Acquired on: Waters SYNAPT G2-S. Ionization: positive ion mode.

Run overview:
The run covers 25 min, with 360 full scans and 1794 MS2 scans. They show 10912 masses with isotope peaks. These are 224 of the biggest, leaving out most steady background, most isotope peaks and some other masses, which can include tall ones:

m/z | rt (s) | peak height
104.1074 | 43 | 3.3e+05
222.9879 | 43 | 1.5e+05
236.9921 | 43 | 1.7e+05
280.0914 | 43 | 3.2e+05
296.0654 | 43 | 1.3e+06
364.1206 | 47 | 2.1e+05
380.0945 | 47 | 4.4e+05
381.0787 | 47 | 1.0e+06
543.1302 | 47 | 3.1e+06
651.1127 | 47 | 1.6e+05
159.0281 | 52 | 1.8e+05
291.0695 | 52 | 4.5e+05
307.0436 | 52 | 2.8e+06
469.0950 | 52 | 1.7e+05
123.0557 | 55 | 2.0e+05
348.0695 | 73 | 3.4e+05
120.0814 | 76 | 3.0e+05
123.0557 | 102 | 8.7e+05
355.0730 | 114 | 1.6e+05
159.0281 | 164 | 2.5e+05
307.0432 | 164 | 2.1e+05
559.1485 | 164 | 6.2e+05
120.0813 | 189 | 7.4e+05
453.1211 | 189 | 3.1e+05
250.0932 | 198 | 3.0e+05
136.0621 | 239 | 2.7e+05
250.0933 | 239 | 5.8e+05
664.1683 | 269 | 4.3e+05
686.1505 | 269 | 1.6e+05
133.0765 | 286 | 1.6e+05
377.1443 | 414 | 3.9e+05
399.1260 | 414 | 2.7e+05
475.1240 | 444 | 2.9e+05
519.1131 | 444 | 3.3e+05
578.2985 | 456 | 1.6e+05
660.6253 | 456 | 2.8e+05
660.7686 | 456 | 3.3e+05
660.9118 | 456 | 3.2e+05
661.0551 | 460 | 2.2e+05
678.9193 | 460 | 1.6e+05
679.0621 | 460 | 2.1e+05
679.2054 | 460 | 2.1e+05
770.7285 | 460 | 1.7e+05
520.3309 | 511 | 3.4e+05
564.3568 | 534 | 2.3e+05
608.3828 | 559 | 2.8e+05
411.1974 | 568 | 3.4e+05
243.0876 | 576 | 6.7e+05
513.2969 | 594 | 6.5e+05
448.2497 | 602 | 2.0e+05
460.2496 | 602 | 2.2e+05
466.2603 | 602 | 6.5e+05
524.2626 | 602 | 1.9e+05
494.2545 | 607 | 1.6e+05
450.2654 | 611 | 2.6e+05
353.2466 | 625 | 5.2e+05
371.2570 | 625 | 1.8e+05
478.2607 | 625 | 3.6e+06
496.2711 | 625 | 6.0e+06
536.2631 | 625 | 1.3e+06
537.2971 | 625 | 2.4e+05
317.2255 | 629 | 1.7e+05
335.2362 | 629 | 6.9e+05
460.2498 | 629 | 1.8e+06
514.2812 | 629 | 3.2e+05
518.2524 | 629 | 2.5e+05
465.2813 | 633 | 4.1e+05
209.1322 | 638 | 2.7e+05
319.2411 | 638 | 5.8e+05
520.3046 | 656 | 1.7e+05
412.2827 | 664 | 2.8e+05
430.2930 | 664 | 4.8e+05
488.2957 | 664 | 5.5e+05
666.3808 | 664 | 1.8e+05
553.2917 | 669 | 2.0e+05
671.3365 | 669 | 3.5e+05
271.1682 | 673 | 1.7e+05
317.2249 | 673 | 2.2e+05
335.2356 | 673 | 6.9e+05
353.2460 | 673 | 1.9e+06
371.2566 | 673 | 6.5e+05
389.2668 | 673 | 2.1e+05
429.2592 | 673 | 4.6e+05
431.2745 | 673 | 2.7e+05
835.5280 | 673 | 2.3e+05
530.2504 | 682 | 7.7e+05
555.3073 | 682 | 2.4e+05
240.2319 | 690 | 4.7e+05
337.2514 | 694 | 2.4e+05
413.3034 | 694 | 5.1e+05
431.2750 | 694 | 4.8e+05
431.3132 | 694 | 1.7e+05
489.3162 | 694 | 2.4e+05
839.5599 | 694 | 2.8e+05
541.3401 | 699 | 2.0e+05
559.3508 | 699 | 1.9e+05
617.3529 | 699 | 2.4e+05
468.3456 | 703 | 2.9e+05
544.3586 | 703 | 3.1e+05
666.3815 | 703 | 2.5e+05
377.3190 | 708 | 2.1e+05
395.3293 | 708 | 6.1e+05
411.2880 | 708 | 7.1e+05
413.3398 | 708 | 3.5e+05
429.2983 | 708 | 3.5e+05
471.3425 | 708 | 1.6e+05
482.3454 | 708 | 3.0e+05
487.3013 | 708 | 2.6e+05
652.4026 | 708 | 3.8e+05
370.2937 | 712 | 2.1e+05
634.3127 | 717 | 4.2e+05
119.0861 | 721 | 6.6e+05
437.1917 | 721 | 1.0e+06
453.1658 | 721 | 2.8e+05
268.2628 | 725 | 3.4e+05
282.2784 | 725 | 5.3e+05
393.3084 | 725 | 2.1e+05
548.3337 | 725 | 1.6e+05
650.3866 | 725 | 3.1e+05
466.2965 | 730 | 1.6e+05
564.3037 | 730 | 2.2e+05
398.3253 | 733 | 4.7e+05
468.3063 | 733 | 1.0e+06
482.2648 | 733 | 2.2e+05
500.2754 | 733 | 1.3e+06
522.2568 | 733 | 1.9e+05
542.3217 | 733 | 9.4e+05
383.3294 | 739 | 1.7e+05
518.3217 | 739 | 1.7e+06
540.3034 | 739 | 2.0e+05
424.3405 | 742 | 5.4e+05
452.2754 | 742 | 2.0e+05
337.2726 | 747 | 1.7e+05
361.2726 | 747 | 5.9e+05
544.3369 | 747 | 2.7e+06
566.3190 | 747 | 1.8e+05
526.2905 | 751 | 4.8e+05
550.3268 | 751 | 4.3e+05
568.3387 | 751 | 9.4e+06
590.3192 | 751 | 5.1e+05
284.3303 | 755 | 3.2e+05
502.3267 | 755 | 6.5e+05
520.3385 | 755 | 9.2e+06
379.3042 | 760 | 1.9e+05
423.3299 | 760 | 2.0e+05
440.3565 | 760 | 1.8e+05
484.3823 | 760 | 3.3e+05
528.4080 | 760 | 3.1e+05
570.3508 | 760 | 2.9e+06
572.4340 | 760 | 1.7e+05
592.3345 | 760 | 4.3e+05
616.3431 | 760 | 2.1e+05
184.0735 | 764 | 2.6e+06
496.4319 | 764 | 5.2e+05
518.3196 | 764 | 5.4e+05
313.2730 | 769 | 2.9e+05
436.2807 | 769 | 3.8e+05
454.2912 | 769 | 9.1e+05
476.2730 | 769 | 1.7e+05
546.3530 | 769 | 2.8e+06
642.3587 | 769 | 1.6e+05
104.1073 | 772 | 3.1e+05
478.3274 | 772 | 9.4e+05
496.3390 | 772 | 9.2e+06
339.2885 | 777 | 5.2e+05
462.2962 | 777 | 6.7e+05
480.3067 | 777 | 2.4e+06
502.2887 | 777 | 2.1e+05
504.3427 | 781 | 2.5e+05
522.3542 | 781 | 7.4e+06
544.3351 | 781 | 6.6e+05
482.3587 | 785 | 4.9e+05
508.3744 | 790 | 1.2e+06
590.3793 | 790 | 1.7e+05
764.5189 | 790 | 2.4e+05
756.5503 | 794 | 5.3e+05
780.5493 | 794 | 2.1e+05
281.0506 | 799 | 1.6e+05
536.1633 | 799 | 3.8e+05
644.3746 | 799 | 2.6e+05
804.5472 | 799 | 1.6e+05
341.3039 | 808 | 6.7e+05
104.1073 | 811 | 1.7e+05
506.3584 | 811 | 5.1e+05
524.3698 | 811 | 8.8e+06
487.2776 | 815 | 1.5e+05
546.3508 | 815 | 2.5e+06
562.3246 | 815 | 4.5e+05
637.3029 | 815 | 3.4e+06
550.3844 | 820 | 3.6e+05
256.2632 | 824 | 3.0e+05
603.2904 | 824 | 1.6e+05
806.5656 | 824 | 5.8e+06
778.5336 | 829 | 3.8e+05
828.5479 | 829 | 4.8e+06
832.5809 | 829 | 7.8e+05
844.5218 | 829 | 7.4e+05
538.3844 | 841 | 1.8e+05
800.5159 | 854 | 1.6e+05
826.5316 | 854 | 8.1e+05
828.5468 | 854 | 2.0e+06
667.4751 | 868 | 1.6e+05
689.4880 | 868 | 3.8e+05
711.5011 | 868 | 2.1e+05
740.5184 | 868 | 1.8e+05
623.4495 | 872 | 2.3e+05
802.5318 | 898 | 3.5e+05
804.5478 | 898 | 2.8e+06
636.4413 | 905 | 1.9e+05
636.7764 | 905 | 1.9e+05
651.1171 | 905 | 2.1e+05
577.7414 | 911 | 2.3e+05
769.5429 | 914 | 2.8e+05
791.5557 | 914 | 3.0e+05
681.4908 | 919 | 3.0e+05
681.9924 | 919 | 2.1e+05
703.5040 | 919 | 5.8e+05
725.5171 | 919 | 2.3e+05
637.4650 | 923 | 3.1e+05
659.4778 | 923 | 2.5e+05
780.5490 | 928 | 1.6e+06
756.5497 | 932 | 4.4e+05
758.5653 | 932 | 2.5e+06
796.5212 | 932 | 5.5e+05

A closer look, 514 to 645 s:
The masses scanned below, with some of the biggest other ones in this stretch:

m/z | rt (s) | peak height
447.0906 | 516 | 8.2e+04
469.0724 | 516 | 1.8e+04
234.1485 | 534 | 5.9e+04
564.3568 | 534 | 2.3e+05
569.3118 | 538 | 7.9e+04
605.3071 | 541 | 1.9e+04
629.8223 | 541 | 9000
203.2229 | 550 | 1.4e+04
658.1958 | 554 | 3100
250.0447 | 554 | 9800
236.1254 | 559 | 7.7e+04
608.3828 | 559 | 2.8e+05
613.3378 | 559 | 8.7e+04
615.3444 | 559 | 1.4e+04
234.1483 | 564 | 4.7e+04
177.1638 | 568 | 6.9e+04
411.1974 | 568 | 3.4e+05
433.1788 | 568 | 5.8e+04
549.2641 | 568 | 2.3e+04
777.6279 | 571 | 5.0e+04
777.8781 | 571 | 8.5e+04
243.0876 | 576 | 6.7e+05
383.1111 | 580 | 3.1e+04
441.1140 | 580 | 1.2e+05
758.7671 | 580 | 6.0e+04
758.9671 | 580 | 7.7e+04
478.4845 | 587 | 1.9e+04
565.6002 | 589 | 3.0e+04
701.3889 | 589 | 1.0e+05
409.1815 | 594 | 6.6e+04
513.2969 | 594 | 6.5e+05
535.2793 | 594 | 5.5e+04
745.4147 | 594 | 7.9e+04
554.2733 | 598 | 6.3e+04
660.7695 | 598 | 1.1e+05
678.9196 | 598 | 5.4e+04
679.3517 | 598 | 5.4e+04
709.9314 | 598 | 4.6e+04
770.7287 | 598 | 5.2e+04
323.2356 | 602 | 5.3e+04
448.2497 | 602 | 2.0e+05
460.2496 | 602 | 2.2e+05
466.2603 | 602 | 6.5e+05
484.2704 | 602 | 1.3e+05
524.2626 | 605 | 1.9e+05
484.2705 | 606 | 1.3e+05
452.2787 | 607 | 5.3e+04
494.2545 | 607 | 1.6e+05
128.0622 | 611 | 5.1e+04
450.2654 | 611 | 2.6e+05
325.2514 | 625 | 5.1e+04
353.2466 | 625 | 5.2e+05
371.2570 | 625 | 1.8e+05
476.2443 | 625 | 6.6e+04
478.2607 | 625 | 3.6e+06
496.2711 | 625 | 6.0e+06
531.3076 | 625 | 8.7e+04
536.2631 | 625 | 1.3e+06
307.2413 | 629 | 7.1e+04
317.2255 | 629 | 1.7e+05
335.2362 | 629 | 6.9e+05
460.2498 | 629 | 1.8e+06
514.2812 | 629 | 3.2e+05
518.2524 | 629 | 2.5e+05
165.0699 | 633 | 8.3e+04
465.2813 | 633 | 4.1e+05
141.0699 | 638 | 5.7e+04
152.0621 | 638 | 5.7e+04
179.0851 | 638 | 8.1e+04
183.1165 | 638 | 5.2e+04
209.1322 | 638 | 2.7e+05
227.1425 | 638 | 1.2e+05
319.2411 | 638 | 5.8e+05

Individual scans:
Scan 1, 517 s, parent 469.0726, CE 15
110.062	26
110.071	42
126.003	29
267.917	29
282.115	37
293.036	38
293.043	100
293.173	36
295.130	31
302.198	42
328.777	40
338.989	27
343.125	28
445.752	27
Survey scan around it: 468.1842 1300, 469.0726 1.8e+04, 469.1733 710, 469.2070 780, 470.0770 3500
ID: Precursor loses C6H8O6 to 293.043. Fragments with one fitting formula: 110.071 C5H8N3+. Often a marker: 110.071 (histidine immonium); isomers are possible.

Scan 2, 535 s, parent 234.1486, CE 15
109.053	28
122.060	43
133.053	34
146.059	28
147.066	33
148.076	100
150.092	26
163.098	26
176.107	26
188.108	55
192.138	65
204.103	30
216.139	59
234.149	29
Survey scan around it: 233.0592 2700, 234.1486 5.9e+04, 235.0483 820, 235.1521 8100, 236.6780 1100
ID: Ion formula C14H20NO2+; adduct and structure open.
Annotated peaks: m/z 109.053 C6H7NO+•; m/z 122.060 C7H8NO+; m/z 133.053 C8H7NO+•; m/z 148.076 C9H10NO+ (C5H10O lost); m/z 150.092 C9H12NO+ (C5H8O lost); m/z 176.107 C11H14NO+ (C3H6O lost); m/z 188.108 C12H14NO+ (C2H6O lost); m/z 204.103 C12H14NO2+ (C2H6 lost); m/z 216.139 C14H18NO+ (H2O lost); m/z 234.149 C14H20NO2+ (precursor)

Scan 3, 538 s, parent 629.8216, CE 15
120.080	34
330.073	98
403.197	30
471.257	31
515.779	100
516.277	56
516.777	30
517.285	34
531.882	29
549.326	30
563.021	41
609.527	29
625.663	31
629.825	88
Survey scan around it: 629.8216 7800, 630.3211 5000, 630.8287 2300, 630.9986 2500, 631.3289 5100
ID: Fragments with one fitting formula: 120.080 C8H10N+. Often a marker: 120.080 (phenylalanine immonium); isomers are possible. The spectrum may be mixed.

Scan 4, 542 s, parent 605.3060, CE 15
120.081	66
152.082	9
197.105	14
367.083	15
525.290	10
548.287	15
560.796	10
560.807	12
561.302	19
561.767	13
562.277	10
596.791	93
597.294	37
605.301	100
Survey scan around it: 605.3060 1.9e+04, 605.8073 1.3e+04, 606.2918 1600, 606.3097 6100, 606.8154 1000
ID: Fragments with one fitting formula: 120.081 C8H10N+. Often a marker: 120.081 (phenylalanine immonium); isomers are possible. The spectrum may be mixed.

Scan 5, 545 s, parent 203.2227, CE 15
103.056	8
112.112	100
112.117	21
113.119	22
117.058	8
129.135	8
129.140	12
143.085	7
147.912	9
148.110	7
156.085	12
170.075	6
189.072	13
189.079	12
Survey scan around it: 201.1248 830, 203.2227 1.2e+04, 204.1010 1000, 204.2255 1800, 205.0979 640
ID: Tentative composition C10H27N4+. Much of the strong signal is not assigned to this ion.

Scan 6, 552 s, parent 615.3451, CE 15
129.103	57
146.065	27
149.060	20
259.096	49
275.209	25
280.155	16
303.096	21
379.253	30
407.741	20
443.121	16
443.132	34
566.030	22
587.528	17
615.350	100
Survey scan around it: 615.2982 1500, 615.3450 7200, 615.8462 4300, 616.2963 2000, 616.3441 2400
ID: Fragments with one fitting formula: 129.103 C6H13N2O+. The spectrum may be mixed.

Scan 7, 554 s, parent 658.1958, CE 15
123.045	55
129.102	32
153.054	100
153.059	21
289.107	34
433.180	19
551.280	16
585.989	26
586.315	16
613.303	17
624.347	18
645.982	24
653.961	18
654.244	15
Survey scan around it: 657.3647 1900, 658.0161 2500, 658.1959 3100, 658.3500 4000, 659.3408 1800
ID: Tentative composition C28H36NO17+. The spectrum may be mixed.

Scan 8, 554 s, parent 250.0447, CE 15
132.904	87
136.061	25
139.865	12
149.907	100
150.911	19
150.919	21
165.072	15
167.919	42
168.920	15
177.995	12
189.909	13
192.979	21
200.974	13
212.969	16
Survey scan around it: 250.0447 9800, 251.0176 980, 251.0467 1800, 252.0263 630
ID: No annotation.

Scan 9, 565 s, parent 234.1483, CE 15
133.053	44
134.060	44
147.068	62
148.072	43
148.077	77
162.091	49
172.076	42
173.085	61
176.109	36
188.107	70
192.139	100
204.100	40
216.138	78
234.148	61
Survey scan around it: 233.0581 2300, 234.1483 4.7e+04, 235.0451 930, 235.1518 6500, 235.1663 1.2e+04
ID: Ion formula C14H20NO2+; adduct and structure open.
Annotated peaks: m/z 133.053 C8H7NO+•; m/z 134.060 C8H8NO+; m/z 147.068 C9H9NO+•; m/z 162.091 C10H12NO+ (C4H8O lost); m/z 172.076 C11H10NO+; m/z 173.085 C11H11NO+•; m/z 188.107 C12H14NO+ (C2H6O lost); m/z 192.139 C12H18NO+ (C2H2O lost); m/z 216.138 C14H18NO+ (H2O lost); m/z 234.148 C14H20NO2+ (precursor)

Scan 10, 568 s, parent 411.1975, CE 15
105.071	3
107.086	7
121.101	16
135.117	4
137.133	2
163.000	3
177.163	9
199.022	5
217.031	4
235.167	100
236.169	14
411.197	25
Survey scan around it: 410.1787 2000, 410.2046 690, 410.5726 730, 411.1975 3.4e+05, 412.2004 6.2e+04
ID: Likely formula C19H32O8 ([M+Na]+, ion C19H32NaO8+).
Annotated peaks: m/z 107.086 C8H11+; m/z 121.101 C9H13+; m/z 177.163 C13H21+; m/z 199.022 C6H8NaO6+; m/z 235.167 C13H24NaO2+; m/z 411.197 C19H32NaO8+ (precursor)

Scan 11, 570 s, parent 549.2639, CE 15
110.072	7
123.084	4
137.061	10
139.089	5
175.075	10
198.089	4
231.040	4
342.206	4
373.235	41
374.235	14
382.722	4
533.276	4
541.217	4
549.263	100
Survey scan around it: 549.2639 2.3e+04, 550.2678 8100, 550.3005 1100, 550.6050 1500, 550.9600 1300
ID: Precursor loses C6H8O6 to 373.235.

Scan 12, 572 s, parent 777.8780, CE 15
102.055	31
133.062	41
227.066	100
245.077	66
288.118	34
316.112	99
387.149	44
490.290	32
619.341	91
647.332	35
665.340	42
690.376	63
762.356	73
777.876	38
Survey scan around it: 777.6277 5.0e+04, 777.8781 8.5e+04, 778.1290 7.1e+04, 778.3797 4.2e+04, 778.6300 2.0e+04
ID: Fragments with one fitting formula: 102.055 C4H8NO2+. The spectrum may be mixed.

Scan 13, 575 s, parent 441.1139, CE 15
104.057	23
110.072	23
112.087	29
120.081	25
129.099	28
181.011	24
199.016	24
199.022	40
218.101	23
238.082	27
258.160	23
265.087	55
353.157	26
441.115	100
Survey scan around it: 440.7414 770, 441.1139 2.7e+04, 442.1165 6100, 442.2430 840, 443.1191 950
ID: Fragments with one fitting formula: 120.081 C8H10N+, 112.087 C5H10N3+. Often a marker: 120.081 (phenylalanine immonium); isomers are possible.

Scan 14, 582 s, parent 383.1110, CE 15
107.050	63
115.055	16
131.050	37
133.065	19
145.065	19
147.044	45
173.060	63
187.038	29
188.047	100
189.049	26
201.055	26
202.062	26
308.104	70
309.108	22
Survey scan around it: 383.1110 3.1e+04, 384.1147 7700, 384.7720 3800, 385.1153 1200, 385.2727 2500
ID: Likely formula C21H18O7 ([M+H]+, ion C21H19O7+).
Annotated peaks: m/z 107.050 C7H7O+; m/z 115.055 C9H7+; m/z 131.050 C9H7O+; m/z 133.065 C9H9O+; m/z 145.065 C10H9O+; m/z 147.044 C9H7O2+; m/z 173.060 C11H9O2+; m/z 188.047 C11H8O3+•; m/z 201.055 C12H9O3+; m/z 202.062 C12H10O3+•; m/z 308.104 C19H16O4+•

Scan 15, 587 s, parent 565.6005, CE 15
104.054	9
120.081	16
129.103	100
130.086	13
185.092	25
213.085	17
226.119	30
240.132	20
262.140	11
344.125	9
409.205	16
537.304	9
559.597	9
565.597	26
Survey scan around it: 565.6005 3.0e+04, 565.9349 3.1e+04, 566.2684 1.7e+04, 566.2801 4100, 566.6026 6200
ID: Ranked ion formulas (unconfirmed): C37H77N2O+, score 0.08. Fragments with one fitting formula: 130.086 C6H12NO2+, 129.103 C6H13N2O+, 120.081 C8H10N+. Often a marker: 120.081 (phenylalanine immonium); isomers are possible. The spectrum may be mixed.

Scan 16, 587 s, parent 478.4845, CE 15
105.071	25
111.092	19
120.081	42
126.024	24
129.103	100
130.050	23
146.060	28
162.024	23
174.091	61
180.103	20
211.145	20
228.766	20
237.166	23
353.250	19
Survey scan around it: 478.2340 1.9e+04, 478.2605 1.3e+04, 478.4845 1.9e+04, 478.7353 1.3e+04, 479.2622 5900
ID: Fragments with one fitting formula: 130.050 C5H8NO3+, 129.103 C6H13N2O+, 120.081 C8H10N+, 111.092 C6H11N2+, 105.071 C8H9+. Often a marker: 120.081 (phenylalanine immonium); isomers are possible. The spectrum may be mixed.

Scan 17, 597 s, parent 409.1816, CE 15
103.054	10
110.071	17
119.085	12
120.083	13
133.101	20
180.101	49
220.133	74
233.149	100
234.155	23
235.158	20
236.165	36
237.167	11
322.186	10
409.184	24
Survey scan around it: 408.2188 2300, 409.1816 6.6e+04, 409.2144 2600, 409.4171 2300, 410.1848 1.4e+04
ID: Fragments with one fitting formula: 133.101 C10H13+, 119.085 C9H11+, 103.054 C8H7+.

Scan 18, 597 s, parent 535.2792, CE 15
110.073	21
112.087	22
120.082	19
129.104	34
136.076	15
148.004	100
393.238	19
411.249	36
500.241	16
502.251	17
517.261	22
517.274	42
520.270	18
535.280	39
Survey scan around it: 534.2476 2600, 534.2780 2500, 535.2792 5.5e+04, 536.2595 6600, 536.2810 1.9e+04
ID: Tentative composition C26H44N2NaO6S+. Another ion of the same compound would help confirm this.
Annotated peaks: m/z 120.082 C8H10N+; m/z 136.076 C8H10NO+; m/z 517.274 C26H42N2NaO5S+ (H2O lost); m/z 535.280 C26H44N2NaO6S+ (precursor)

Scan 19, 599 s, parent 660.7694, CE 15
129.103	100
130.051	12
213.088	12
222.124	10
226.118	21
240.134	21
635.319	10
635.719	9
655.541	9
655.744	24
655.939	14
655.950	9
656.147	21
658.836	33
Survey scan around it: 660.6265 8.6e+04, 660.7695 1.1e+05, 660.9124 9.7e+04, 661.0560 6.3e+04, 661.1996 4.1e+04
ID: Fragments with one fitting formula: 130.051 C5H8NO3+, 129.103 C6H13N2O+. The spectrum may be mixed.

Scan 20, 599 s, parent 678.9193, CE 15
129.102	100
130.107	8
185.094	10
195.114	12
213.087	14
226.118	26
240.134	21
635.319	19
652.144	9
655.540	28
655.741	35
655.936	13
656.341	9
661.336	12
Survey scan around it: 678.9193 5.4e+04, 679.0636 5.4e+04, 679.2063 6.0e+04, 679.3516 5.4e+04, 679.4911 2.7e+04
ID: Fragments with one fitting formula: 129.102 C6H13N2O+. The spectrum may be mixed.

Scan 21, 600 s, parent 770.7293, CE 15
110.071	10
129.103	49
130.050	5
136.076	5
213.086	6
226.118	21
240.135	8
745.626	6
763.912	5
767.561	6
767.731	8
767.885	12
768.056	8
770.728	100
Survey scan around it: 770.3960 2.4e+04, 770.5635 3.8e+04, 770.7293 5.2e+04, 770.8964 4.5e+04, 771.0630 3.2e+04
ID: Fragments with one fitting formula: 136.076 C8H10NO+, 130.050 C5H8NO3+, 129.103 C6H13N2O+, 110.071 C5H8N3+. Often a marker: 110.071 (histidine immonium); isomers are possible. The spectrum may be mixed.

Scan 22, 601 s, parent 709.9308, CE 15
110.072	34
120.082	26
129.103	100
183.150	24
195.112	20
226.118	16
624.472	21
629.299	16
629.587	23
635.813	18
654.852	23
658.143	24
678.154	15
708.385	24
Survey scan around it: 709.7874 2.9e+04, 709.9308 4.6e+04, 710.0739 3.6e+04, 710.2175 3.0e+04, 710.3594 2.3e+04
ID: Fragments with one fitting formula: 129.103 C6H13N2O+, 120.082 C8H10N+. Often a marker: 120.082 (phenylalanine immonium); isomers are possible. The spectrum may be mixed.

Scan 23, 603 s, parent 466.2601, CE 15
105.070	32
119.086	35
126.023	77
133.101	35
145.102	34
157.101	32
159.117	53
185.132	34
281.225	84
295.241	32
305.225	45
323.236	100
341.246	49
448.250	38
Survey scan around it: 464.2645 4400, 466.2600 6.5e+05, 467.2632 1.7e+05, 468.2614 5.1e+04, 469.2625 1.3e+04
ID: Ion formula C25H40NO5S+; adduct and structure open. Likely class: Steroids and steroid derivatives.
Annotated peaks: m/z 105.070 C8H9+; m/z 119.086 C9H11+; m/z 126.023 C2H8NO3S+; m/z 133.101 C10H13+; m/z 145.102 C11H13+; m/z 157.101 C12H13+; m/z 159.117 C12H15+; m/z 185.132 C14H17+; m/z 295.241 C22H31+; m/z 323.236 C23H31O+

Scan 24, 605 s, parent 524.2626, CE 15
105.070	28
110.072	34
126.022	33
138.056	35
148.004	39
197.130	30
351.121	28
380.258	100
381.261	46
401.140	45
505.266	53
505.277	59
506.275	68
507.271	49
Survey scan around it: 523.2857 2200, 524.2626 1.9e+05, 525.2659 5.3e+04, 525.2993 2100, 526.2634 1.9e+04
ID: Fragments with one fitting formula: 138.056 C7H8NO2+, 105.070 C8H9+.

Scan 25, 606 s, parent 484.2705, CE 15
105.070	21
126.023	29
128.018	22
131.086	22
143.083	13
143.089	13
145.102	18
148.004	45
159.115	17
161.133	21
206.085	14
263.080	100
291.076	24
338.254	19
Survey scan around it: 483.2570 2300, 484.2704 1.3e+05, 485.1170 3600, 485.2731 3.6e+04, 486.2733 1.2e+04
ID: Tentative composition C25H42NO6S+. Another ion of the same compound would help confirm this.
Annotated peaks: m/z 105.070 C8H9+; m/z 126.023 C2H8NO3S+; m/z 128.018 CH6NO6+; m/z 131.086 C10H11+; m/z 143.089 C8H15S+; m/z 145.102 C11H13+; m/z 161.133 C12H17+; m/z 206.085 C8H16NO3S+; m/z 263.080 C13H13NO5+•; m/z 338.254 C16H36NO6+

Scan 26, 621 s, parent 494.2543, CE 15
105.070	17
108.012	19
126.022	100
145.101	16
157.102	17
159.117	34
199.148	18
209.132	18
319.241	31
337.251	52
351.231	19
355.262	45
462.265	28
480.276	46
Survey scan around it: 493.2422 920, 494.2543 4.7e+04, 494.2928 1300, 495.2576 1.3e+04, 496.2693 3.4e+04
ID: Tentative composition C26H40NO6S+.
Annotated peaks: m/z 105.070 C8H9+; m/z 108.012 C2H6NO2S+; m/z 126.022 C2H8NO3S+; m/z 145.101 C11H13+; m/z 157.102 C12H13+; m/z 159.117 C12H15+; m/z 199.148 C15H19+; m/z 209.132 C16H17+; m/z 319.241 C24H31+

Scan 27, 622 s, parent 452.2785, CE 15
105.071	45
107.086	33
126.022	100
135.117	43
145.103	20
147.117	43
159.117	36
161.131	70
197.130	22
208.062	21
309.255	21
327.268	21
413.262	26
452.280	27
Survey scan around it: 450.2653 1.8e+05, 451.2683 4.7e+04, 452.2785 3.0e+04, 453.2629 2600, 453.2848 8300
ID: Fragments with one fitting formula: 159.117 C12H15+, 147.117 C11H15+, 135.117 C10H15+, 107.086 C8H11+, 105.071 C8H9+.

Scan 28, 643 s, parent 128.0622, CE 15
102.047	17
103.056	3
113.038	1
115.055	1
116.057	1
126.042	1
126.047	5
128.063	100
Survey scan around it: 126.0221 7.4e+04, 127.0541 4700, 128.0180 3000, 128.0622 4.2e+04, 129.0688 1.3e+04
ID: Fragments with one fitting formula: 115.055 C9H7+, 113.038 C9H5+.

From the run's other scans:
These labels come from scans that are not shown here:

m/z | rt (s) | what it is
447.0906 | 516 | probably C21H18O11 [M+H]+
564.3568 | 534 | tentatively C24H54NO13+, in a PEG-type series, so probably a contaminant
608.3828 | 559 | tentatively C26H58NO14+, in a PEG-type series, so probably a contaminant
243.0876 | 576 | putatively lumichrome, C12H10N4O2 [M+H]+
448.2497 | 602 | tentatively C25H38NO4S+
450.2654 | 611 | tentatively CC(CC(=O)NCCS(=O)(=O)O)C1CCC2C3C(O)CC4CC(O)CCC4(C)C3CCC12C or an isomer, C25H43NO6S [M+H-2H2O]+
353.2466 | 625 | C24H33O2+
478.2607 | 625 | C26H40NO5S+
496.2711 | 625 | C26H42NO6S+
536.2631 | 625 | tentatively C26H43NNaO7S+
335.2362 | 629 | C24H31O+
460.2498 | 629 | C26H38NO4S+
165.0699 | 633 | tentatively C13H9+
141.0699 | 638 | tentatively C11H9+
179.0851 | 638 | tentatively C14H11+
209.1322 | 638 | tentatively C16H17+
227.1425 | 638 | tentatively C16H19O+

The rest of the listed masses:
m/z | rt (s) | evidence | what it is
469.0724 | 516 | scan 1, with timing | probably [M+Na]+ of the molecule that gives 447.0906 (C21H18O11)
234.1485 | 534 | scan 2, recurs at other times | C14H20NO2+ (perhaps background, or a peak's tail)
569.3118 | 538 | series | probably a PEG-type polymer or detergent, in a series 44.026 Da apart in neutral mass
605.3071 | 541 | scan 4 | unlabelled
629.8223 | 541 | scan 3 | unlabelled
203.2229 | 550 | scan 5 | tentatively C10H27N4+ (the spectrum may be mixed)
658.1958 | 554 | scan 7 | tentatively C28H36NO17+ (the spectrum may be mixed)
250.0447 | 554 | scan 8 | unlabelled
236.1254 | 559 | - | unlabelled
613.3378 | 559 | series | probably a PEG-type polymer or detergent, in a series 44.026 Da apart in neutral mass
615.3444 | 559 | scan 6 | unlabelled
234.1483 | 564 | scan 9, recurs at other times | C14H20NO2+ (perhaps background, or a peak's tail)
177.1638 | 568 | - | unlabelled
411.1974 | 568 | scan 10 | probably C19H32O8 [M+Na]+
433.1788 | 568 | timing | probably [M+2Na-H]+ of the molecule that gives 411.1974 (C19H32O8)
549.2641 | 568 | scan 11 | unlabelled
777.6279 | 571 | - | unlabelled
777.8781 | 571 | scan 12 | unlabelled
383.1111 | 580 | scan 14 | probably C21H18O7 [M+H]+
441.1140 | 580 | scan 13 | unlabelled
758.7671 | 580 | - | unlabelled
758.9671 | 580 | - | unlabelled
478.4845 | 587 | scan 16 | unlabelled
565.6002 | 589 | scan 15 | unlabelled
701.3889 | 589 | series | probably a PEG-type polymer or detergent, in a series 44.026 Da apart in neutral mass
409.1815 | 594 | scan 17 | unlabelled
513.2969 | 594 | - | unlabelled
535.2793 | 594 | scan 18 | tentatively C26H44N2NaO6S+
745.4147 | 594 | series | probably a PEG-type polymer or detergent, in a series 44.026 Da apart in neutral mass
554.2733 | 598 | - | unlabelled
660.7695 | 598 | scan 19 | unlabelled
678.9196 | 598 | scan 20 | unlabelled
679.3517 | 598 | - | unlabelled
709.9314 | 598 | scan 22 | unlabelled
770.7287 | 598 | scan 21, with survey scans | probably an isotope peak of 770.3965
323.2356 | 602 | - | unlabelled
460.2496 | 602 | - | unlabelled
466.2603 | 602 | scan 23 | C25H40NO5S+
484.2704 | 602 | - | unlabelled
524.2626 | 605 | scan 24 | unlabelled
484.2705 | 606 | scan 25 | tentatively C25H42NO6S+
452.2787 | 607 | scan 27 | unlabelled
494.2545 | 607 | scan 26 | tentatively C26H40NO6S+
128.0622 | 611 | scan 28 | unlabelled
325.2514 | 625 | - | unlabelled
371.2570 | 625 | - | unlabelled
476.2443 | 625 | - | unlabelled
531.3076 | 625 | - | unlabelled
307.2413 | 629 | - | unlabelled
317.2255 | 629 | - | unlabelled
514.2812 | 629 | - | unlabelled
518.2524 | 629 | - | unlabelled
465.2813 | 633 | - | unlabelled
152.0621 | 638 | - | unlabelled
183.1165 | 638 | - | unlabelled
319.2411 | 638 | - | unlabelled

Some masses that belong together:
- At 516 s, 2 masses probably come from one molecule, C21H18O11: 447.0906 [M+H]+ and 469.0724 [M+Na]+.
- At 568 s, 2 masses probably come from one molecule, C19H32O8: 411.1974 [M+Na]+ and 433.1788 [M+2Na-H]+.